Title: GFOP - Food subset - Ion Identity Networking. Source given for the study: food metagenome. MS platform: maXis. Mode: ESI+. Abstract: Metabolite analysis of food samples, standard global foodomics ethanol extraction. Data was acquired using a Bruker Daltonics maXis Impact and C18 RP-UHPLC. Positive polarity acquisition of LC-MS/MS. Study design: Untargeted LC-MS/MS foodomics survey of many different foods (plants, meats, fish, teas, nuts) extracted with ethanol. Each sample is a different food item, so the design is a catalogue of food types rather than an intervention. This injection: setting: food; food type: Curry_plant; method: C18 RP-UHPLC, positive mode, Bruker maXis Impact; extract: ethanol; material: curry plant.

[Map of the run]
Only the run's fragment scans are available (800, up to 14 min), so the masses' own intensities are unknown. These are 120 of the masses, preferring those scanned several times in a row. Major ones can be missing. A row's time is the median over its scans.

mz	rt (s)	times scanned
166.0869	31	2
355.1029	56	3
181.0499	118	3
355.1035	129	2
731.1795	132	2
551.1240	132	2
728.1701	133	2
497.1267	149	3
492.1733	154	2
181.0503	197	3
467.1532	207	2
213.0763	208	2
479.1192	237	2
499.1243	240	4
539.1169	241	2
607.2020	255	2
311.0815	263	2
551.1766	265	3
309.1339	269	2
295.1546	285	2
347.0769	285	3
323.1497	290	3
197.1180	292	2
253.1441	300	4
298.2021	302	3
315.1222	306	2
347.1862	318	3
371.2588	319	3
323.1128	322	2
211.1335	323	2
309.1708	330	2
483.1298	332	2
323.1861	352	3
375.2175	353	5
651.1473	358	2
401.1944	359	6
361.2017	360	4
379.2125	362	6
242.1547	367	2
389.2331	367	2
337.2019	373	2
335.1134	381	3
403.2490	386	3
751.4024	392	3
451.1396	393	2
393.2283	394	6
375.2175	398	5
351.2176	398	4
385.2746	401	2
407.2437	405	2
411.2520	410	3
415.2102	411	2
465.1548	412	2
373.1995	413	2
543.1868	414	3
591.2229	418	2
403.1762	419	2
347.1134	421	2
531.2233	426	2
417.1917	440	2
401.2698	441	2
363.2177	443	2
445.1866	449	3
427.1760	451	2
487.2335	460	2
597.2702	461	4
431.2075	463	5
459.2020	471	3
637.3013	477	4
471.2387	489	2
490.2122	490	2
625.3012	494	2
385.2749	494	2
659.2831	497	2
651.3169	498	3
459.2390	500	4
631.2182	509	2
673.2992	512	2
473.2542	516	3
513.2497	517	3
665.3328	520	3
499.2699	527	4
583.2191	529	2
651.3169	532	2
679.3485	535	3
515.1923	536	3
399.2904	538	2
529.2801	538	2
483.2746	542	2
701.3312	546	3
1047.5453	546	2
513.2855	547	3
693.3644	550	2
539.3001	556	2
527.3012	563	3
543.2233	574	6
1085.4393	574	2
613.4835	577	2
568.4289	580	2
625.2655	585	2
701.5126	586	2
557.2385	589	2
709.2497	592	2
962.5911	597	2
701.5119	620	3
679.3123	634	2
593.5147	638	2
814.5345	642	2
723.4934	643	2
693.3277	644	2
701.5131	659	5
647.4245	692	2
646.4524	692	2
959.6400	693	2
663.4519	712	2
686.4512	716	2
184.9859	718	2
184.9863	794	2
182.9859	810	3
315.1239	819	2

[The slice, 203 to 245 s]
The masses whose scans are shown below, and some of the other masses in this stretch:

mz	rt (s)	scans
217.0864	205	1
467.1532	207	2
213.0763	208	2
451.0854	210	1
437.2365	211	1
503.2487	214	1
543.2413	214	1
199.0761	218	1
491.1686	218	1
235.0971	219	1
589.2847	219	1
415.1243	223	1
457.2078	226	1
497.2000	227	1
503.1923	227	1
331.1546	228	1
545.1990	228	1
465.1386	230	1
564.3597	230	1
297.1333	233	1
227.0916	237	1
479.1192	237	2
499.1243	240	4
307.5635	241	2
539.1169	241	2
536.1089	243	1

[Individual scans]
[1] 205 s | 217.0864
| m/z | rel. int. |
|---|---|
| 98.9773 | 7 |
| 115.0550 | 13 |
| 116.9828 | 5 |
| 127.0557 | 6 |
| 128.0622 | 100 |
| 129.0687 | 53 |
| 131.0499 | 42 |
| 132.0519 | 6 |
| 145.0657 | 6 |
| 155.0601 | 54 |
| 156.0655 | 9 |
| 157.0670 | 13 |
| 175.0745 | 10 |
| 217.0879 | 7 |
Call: The ion is C13H13O3+. Confidence 0.94.
Peak formulas, by exact mass: 217.0879 C13H13O3+ (precursor); 145.0657 C10H9O+; 131.0499 C9H7O+; 128.0622 C10H8+•; 115.0550 C9H7+

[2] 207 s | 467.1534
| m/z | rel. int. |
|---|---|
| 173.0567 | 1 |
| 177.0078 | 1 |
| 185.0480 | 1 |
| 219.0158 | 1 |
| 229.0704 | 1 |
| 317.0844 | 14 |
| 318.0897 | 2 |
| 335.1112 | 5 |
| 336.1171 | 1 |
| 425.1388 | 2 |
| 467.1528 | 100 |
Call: Likely formula C20H28O11 ([M+Na]+, ion C20H28NaO11+). Confidence 0.97.
Peak formulas, by exact mass: 467.1528 C20H28NaO11+ (precursor); 335.1112 C15H20NaO7+; 317.0844 C11H18NaO9+; 229.0704 C10H13O6+; 173.0567 C9H10NaO2+
Chance of each structure for C20H28O11 [M+Na]+: CC(=O)c1c(C)cccc1OC1OC(COC2OCC(O)C(O)C2O)C(O)C(O)C1O 0.13; something else 0.87

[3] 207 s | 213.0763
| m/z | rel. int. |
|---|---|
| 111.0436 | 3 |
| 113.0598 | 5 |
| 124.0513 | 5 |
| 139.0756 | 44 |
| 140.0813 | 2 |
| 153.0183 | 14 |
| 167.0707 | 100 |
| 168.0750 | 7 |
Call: Likely formula C10H12O5 ([M+H]+, ion C10H13O5+). Confidence 0.97.
Peak formulas, by exact mass: 153.0183 C7H5O4+; 139.0756 C8H11O2+; 113.0598 C6H9O2+

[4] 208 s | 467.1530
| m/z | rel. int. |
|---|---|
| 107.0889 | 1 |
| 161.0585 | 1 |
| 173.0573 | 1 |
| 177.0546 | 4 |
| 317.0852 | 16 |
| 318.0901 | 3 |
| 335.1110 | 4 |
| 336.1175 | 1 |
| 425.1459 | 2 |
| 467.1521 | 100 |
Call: Likely formula C20H28O11 ([M+Na]+, ion C20H28NaO11+). Confidence 0.97.
Peak formulas, by exact mass: 467.1521 C20H28NaO11+ (precursor); 425.1459 C20H25O10+; 335.1110 C15H20NaO7+; 317.0852 C11H18NaO9+; 177.0546 C10H9O3+; 173.0573 C9H10NaO2+; 161.0585 C8H10NaO2+
Chance of each structure for C20H28O11 [M+Na]+: CC(=O)c1c(C)cccc1OC1OC(COC2OCC(O)C(O)C2O)C(O)C(O)C1O 0.13; something else 0.87

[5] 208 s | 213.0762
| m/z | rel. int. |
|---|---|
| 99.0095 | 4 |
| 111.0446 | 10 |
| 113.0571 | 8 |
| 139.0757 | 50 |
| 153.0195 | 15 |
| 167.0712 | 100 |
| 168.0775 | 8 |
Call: Likely formula C10H12O5 ([M+H]+, ion C10H13O5+). Confidence 0.98.
Peak formulas, by exact mass: 153.0195 C7H5O4+; 139.0757 C8H11O2+; 111.0446 C6H7O2+

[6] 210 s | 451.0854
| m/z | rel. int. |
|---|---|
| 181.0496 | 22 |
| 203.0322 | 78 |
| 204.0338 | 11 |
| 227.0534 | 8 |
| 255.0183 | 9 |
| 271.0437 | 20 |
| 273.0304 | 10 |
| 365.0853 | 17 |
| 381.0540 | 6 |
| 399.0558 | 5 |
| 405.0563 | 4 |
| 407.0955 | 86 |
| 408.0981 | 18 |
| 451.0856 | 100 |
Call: Likely formula C18H20O12 ([M+Na]+, ion C18H20NaO12+). Confidence 0.83.
Peak formulas, by exact mass: 451.0856 C18H20NaO12+ (precursor); 407.0955 C17H20NaO10+; 365.0853 C15H18NaO9+; 271.0437 C9H12NaO8+; 227.0534 C8H12NaO6+; 203.0322 C9H8NaO4+; 181.0496 C9H9O4+
Chance of each structure for C18H20O12 [M+Na]+: COc1cc2c(c(OC3OC(COC(=O)CC(=O)O)C(O)C(O)C3O)c1)C(=O)OC2 0.16; O=C(O)CC(=O)OCC1OC(Oc2c(O)ccc3c2OC(=O)CC3)C(O)C(O)C1O (in silico) 0.03; something else 0.81

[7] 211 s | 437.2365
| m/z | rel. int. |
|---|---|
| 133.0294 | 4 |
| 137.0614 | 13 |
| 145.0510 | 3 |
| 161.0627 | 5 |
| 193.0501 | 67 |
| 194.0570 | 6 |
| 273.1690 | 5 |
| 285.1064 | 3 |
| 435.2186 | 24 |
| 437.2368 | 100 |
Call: [M+Na]+ of C18H38O10, probably Nonaethylene glycol, OCCOCCOCCOCCOCCOCCOCCOCCOCCO. Confidence 0.72. Class: Organooxygen compounds. Another ion of the same compound would help confirm this.
Peak formulas, by exact mass: 437.2368 C18H38NaO10+ (precursor); 273.1690 C12H26NaO5+; 193.0501 C10H9O4+; 133.0294 C8H5O2+

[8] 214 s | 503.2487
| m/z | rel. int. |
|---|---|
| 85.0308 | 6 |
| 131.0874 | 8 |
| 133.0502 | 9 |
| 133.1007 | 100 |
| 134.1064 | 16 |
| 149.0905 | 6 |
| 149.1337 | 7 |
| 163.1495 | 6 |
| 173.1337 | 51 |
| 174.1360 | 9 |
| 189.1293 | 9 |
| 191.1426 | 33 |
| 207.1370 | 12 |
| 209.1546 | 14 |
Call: The ion is C24H39O11+. Confidence 1.00.
Peak formulas, by exact mass: 209.1546 C13H21O2+; 191.1426 C13H19O+; 173.1337 C13H17+; 149.1337 C11H17+; 133.1007 C10H13+; 133.0502 C5H9O4+
Chance of each structure for C24H38O11 [M+H]+: CC(=O)C=CC1=C(C)CC(OC2OC(COC3OCC(O)(CO)C3O)C(O)C(O)C2O)CC1(C)C 0.16; CC1=C(C=CC(C)OC2OC(CO)C(O)C(O)C2OC2OCC(O)(CO)C2O)C(C)(C)CC(=O)C1 0.05; something else 0.79

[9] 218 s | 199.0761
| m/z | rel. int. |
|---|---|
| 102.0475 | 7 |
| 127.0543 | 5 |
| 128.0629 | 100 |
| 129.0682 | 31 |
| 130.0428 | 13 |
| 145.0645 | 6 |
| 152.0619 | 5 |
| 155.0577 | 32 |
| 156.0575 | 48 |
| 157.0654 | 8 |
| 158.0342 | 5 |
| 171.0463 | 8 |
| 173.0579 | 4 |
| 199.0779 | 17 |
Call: Best ion formula, uncertain: C13H11O2+. Confidence 0.86.
Peak formulas, by exact mass: 199.0779 C13H11O2+ (precursor); 157.0654 C11H9O+; 156.0575 C11H8O+•; 145.0645 C10H9O+; 128.0629 C10H8+•; 127.0543 C10H7+
Chance of each structure for C13H10O2 [M+H]+: 1H-cyclopropa[a]azulen-4-yl acetate, CC(=O)Oc1ccc2cc3c(c-2cc1)C3 0.08; 10aH-benzo[g]chromen-3-ol, OC1=COC2C=c3ccccc3=CC2=C1 0.08; 6-methoxy-2H-acenaphthylen-1-one, COc1ccc2c3c(cccc13)CC2=O 0.05; something else 0.79

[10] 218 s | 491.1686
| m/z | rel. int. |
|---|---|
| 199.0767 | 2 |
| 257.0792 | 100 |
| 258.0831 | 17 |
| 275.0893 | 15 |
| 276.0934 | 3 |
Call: The ion is C26H28NaO8+. Confidence 0.97.
Peak formulas, by exact mass: 275.0893 C13H16NaO5+; 257.0792 C13H14NaO4+

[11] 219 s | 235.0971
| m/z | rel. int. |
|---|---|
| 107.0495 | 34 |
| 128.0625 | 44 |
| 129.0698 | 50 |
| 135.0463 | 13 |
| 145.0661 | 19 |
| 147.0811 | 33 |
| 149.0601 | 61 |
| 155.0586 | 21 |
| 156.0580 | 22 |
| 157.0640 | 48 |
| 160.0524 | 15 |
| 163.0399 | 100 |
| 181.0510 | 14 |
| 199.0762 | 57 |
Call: Likely formula C13H14O4 ([M+H]+, ion C13H15O4+). Confidence 0.82.
Peak formulas, by exact mass: 199.0762 C13H11O2+; 181.0510 C9H9O4+; 163.0399 C9H7O3+; 160.0524 C10H8O2+•; 156.0580 C11H8O+•; 149.0601 C9H9O2+; 147.0811 C10H11O+; 129.0698 C10H9+; 128.0625 C10H8+•; 107.0495 C7H7O+
Chance of each structure for C13H14O4 [M+H]+: C=C(CO)C1Oc2ccc(C(C)=O)cc2C1O 0.31; C=C(CO)C1Oc2cc(C(C)=O)ccc2C1O 0.14; CC(=O)c1ccc2c(c1)C=CC(O)(CO)CO2 0.07; something else 0.48

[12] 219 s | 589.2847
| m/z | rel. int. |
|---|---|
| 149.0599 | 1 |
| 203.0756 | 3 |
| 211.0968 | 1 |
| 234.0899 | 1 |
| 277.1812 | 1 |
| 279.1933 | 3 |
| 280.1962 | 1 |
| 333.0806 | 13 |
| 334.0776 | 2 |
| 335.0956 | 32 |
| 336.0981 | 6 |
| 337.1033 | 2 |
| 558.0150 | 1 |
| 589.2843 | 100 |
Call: Best ion formula, uncertain: C26H46NaO13+. Confidence 0.88.
Peak formulas, by exact mass: 335.0956 C11H20NaO10+; 279.1933 C15H28NaO3+; 211.0968 C11H15O4+

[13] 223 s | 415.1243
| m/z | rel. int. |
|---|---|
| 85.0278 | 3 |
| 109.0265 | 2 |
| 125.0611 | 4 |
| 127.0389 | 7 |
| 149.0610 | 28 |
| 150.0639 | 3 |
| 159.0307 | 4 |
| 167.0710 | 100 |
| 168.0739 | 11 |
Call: Likely formula C18H22O11 ([M+H]+, ion C18H23O11+). Confidence 0.96. Class: Organooxygen compounds.
Peak formulas, by exact mass: 149.0610 C9H9O2+; 127.0389 C6H7O3+

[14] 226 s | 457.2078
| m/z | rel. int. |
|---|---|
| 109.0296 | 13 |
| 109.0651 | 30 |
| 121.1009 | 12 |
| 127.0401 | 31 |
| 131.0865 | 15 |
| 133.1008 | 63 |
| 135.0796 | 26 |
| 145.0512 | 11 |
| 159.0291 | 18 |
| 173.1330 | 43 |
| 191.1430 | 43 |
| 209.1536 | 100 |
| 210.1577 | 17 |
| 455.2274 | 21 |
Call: Likely formula C22H32O10 ([M+H]+, ion C22H33O10+). Confidence 0.81.
Peak formulas, by exact mass: 209.1536 C13H21O2+; 191.1430 C13H19O+; 173.1330 C13H17+; 159.0291 C6H7O5+; 133.1008 C10H13+; 131.0865 C10H11+; 127.0401 C6H7O3+; 121.1009 C9H13+; 109.0651 C7H9O+; 109.0296 C6H5O2+
Chance of each structure for C22H32O10 [M+H]+: CC1=CC(=O)CC(C)(C)C1C=CC(C)OC1OC(COC(=O)CC(=O)O)C(O)C(O)C1O (in silico) 0.09; CC(=O)C=CC1=C(C)CC(OC2OC(COC(=O)CC(=O)O)C(O)C(O)C2O)CC1(C)C (in silico) 0.05; something else 0.86

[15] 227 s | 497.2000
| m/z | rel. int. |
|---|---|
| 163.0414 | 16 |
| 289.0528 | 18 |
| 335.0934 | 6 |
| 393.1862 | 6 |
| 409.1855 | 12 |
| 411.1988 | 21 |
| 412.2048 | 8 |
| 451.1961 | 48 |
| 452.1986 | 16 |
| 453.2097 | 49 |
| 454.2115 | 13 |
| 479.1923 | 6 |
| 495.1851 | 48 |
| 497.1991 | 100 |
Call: Likely formula C22H34O11 ([M+Na]+, ion C22H34NaO11+). Confidence 0.93.
Peak formulas, by exact mass: 497.1991 C22H34NaO11+ (precursor); 479.1923 C22H32NaO10+; 453.2097 C21H34NaO9+; 451.1961 C21H32NaO9+; 411.1988 C19H32NaO8+; 289.0528 C9H14NaO9+

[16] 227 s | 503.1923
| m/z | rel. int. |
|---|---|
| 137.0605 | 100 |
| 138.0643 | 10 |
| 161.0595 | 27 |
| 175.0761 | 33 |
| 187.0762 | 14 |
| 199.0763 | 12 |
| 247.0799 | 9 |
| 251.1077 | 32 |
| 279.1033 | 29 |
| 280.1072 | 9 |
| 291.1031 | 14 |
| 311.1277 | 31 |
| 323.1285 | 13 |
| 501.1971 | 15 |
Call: [M+H-H2O]+, C26H32O11, c1c(C=CCO)cc(OC)c2c1C(CO)C(c1ccc(OC3OC(CO)C(O)C(O)C3O)c(OC)c1)O2, Dehydrodiconiferyl alcohol 4-O-beta-D-glucopyranoside [level 2] No standard was run, so an isomer is possible.
Peak formulas, by exact mass: 323.1285 C20H19O4+; 311.1277 C19H19O4+; 291.1031 C19H15O3+; 279.1033 C18H15O3+; 251.1077 C17H15O2+; 199.0763 C13H11O2+; 187.0762 C12H11O2+; 175.0761 C11H11O2+; 161.0595 C10H9O2+; 137.0605 C8H9O2+

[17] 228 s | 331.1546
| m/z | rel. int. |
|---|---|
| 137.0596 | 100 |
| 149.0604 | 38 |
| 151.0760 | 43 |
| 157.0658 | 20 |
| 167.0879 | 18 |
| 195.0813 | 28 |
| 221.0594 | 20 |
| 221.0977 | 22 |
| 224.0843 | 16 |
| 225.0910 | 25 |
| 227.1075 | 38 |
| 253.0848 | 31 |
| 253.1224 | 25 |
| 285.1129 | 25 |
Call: The ion is C19H23O5+. Confidence 1.00.
Peak formulas, by exact mass: 285.1129 C17H17O4+; 253.1224 C17H17O2+; 227.1075 C15H15O2+; 225.0910 C15H13O2+; 224.0843 C15H12O2+•; 221.0977 C16H13O+; 195.0813 C14H11O+; 157.0658 C11H9O+; 151.0760 C9H11O2+; 149.0604 C9H9O2+; 137.0596 C8H9O2+

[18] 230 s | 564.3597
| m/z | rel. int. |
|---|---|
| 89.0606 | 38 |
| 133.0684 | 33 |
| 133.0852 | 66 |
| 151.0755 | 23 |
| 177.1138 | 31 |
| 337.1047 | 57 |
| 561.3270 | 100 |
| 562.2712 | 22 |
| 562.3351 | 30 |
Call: Best ion formula, uncertain: C24H54NO13+. Much of the strong signal is not assigned to this ion.

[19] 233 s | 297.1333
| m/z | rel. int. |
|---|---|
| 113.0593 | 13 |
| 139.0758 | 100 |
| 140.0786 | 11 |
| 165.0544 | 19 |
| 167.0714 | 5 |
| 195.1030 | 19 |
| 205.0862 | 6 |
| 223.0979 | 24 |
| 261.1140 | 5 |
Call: Best ion formula, uncertain: C15H21O6+. Confidence 0.84.
Peak formulas, by exact mass: 261.1140 C15H17O4+; 223.0979 C12H15O4+; 205.0862 C12H13O3+; 195.1030 C11H15O3+; 165.0544 C9H9O3+; 139.0758 C8H11O2+; 113.0593 C6H9O2+
Chance of each structure for C15H20O6 [M+H]+: CC1(C(=O)OCC2CO2)CC=CCC1C(=O)OCC1CO1 0.14; something else 0.86

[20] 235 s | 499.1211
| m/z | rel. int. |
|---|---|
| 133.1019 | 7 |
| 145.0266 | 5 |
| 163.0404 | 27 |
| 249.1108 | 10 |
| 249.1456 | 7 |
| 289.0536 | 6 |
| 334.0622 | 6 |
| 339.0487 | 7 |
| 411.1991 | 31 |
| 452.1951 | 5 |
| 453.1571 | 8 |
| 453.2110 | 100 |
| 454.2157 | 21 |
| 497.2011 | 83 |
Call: Best ion formula, uncertain: C25H23O11+. This scan alone may not settle the call. Much of the strong signal is not assigned to this ion.

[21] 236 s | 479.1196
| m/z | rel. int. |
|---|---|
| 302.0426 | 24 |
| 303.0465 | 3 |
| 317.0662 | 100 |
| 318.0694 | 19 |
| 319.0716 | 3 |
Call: The ion is C22H23O12+. Confidence 1.00. Class: Flavonoids.
Peak formulas, by exact mass: 317.0662 C16H13O7+; 302.0426 C15H10O7+•

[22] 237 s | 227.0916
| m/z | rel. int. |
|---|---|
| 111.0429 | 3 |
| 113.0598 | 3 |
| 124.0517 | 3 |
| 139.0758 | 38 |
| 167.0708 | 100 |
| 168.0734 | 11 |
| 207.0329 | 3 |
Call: Likely formula C11H14O5 ([M+H]+, ion C11H15O5+). Confidence 0.88.
Peak formulas, by exact mass: 139.0758 C8H11O2+

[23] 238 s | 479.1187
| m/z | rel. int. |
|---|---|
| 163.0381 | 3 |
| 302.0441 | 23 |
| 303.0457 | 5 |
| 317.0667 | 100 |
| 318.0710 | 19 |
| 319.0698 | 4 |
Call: The ion is C22H23O12+. Confidence 1.00.
Peak formulas, by exact mass: 317.0667 C16H13O7+; 302.0441 C15H10O7+•

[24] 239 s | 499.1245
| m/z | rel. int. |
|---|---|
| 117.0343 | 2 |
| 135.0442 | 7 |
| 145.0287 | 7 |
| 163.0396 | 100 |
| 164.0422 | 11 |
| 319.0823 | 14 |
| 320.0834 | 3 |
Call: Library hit: Isochlorogenic acid A; C25H24O12; [M+H-H2O]+; O=C(C=Cc1ccc(O)c(O)c1)OC1CC(O)(C(=O)O)CC(OC(=O)C=Cc2ccc(O)c(O)c2)C1O. The isomer Cynarin (O=C(C=Cc1ccc(O)c(O)c1)OC1CC(OC(=O)C=Cc2ccc(O)c(O)c2)(C(=O)O)CC(O)C1O) fits about as well.
Peak formulas, by exact mass: 319.0823 C16H15O7+; 163.0396 C9H7O3+; 145.0287 C9H5O2+; 135.0442 C8H7O2+; 117.0343 C8H5O+

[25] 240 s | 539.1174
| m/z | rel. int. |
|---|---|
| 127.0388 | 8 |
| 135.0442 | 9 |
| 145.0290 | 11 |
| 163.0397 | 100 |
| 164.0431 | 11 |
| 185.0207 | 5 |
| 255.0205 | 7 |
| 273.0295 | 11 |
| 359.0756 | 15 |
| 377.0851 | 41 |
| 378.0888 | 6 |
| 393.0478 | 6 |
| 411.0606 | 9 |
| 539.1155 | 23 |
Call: [M+Na]+ of C25H24O12: Isochlorogenic acid A, O=C(C=Cc1ccc(O)c(O)c1)OC1CC(O)(C(=O)O)CC(OC(=O)C=Cc2ccc(O)c(O)c2)C1O, or an isomer much like it. Confidence 0.98.
Peak formulas, by exact mass: 539.1155 C25H24NaO12+ (precursor); 393.0478 C17H13O11+; 377.0851 C16H18NaO9+; 185.0207 C9H6NaO3+; 163.0397 C9H7O3+; 145.0290 C9H5O2+; 135.0442 C8H7O2+; 127.0388 C6H7O3+
Chance of each structure for C25H24O12 [M+Na]+: Isochlorogenic acid A, O=C(C=Cc1ccc(O)c(O)c1)OC1CC(O)(C(=O)O)CC(OC(=O)C=Cc2ccc(O)c(O)c2)C1O 0.28; O=C(C=Cc1ccc(O)c(O)c1)OC1CC(OC(=O)C=Cc2ccc(O)c(O)c2)C(O)C(O)(C(=O)O)C1 0.12; 1,4-Dicaffeoylquinic acid, O=C(C=Cc1ccc(O)c(O)c1)OC1C(O)CC(OC(=O)C=Cc2ccc(O)c(O)c2)(C(=O)O)CC1O 0.09; O=C(C=Cc1ccc(O)c(O)c1)OC1CCC(OC(=O)C=Cc2ccc(O)c(O)c2)(C(=O)O)C(O)C1O 0.06; O=C(C=Cc1ccc(O)c(O)c1)OC1CC(O)(C(=O)O)CC(O)C1OC(=O)C=Cc1cccc(O)c1O 0.05; something else 0.40

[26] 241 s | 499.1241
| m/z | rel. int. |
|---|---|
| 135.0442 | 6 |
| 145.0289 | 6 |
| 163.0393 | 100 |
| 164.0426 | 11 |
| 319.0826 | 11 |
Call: Isochlorogenic acid A, C25H24O12, [M+H-H2O]+, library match (level 2). SMILES O=C(C=Cc1ccc(O)c(O)c1)OC1CC(O)(C(=O)O)CC(OC(=O)C=Cc2ccc(O)c(O)c2)C1O The isomer Cynarin (O=C(C=Cc1ccc(O)c(O)c1)OC1CC(OC(=O)C=Cc2ccc(O)c(O)c2)(C(=O)O)CC(O)C1O) fits about as well.
Peak formulas, by exact mass: 319.0826 C16H15O7+; 163.0393 C9H7O3+; 145.0289 C9H5O2+; 135.0442 C8H7O2+

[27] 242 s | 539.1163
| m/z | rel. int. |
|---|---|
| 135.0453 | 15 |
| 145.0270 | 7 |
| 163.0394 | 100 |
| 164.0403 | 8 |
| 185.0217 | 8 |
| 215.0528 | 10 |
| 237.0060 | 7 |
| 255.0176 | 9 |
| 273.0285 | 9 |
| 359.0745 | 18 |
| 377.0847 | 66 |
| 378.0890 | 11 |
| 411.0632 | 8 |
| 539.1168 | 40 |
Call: [M+Na]+ of C25H24O12: Isochlorogenic acid A, O=C(C=Cc1ccc(O)c(O)c1)OC1CC(O)(C(=O)O)CC(OC(=O)C=Cc2ccc(O)c(O)c2)C1O, or an isomer much like it. Confidence 0.97.
Peak formulas, by exact mass: 539.1168 C25H24NaO12+ (precursor); 377.0847 C16H18NaO9+; 359.0745 C16H16NaO8+; 215.0528 C7H12NaO6+; 185.0217 C9H6NaO3+; 163.0394 C9H7O3+; 145.0270 C7H6NaO2+; 135.0453 C8H7O2+
Chance of each structure for C25H24O12 [M+Na]+: Isochlorogenic acid A, O=C(C=Cc1ccc(O)c(O)c1)OC1CC(O)(C(=O)O)CC(OC(=O)C=Cc2ccc(O)c(O)c2)C1O 0.28; O=C(C=Cc1ccc(O)c(O)c1)OC1CC(OC(=O)C=Cc2ccc(O)c(O)c2)C(O)C(O)(C(=O)O)C1 0.12; 1,4-Dicaffeoylquinic acid, O=C(C=Cc1ccc(O)c(O)c1)OC1C(O)CC(OC(=O)C=Cc2ccc(O)c(O)c2)(C(=O)O)CC1O 0.09; O=C(C=Cc1ccc(O)c(O)c1)OC1CCC(OC(=O)C=Cc2ccc(O)c(O)c2)(C(=O)O)C(O)C1O 0.06; O=C(C=Cc1ccc(O)c(O)c1)OC1CC(O)(C(=O)O)CC(O)C1OC(=O)C=Cc1cccc(O)c1O 0.05; something else 0.40

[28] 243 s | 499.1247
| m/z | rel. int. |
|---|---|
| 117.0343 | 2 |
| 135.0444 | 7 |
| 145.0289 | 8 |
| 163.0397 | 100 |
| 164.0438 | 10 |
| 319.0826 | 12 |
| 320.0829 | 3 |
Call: Isochlorogenic acid A, C25H24O12, [M+H-H2O]+, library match (level 2). SMILES O=C(C=Cc1ccc(O)c(O)c1)OC1CC(O)(C(=O)O)CC(OC(=O)C=Cc2ccc(O)c(O)c2)C1O Could also be Cynarin (O=C(C=Cc1ccc(O)c(O)c1)OC1CC(OC(=O)C=Cc2ccc(O)c(O)c2)(C(=O)O)CC(O)C1O).
Peak formulas, by exact mass: 319.0826 C16H15O7+; 163.0397 C9H7O3+; 145.0289 C9H5O2+; 135.0444 C8H7O2+; 117.0343 C8H5O+

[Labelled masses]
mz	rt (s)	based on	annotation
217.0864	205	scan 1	C13H13O3+
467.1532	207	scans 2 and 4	probably C20H28O11 [M+Na]+
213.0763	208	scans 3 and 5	probably C10H12O5 [M+H]+
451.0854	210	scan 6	probably C18H20O12 [M+Na]+
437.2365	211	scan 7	likely Nonaethylene glycol, C18H38O10 [M+Na]+, usually a lab contaminant
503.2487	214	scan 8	C24H39O11+
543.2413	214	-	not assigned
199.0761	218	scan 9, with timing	probably [M+H-2H2O]+ of the molecule that gives 235.0971 (C13H14O4)
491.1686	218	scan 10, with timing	probably [2M+Na]+ of the molecule that gives 235.0971 (C13H14O4)
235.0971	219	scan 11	probably C13H14O4 [M+H]+
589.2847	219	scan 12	tentatively C26H46NaO13+
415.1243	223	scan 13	probably C18H22O11 [M+H]+
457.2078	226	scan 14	probably C22H32O10 [M+H]+
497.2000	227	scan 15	probably C22H34O11 [M+Na]+
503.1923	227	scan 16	putatively Dehydrodiconiferyl alcohol 4-O-beta-D-glucopyranoside or an isomer, C26H32O11 [M+H-H2O]+
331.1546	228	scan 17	C19H23O5+
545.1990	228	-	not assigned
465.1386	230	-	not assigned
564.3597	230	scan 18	tentatively C24H54NO13+ (the spectrum may be mixed)
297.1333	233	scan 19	tentatively C15H21O6+
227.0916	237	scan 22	probably C11H14O5 [M+H]+
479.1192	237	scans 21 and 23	C22H23O12+
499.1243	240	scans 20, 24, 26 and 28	putatively Isochlorogenic acid A or an isomer, C25H24O12 [M+H-H2O]+
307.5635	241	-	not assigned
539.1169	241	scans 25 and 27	Isochlorogenic acid A or an isomer, C25H24O12 [M+Na]+
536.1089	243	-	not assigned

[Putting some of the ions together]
- At 219 s, 3 masses probably come from one molecule, C13H14O4: 235.0971 [M+H]+, 199.0761 [M+H-2H2O]+ and 491.1686 [2M+Na]+.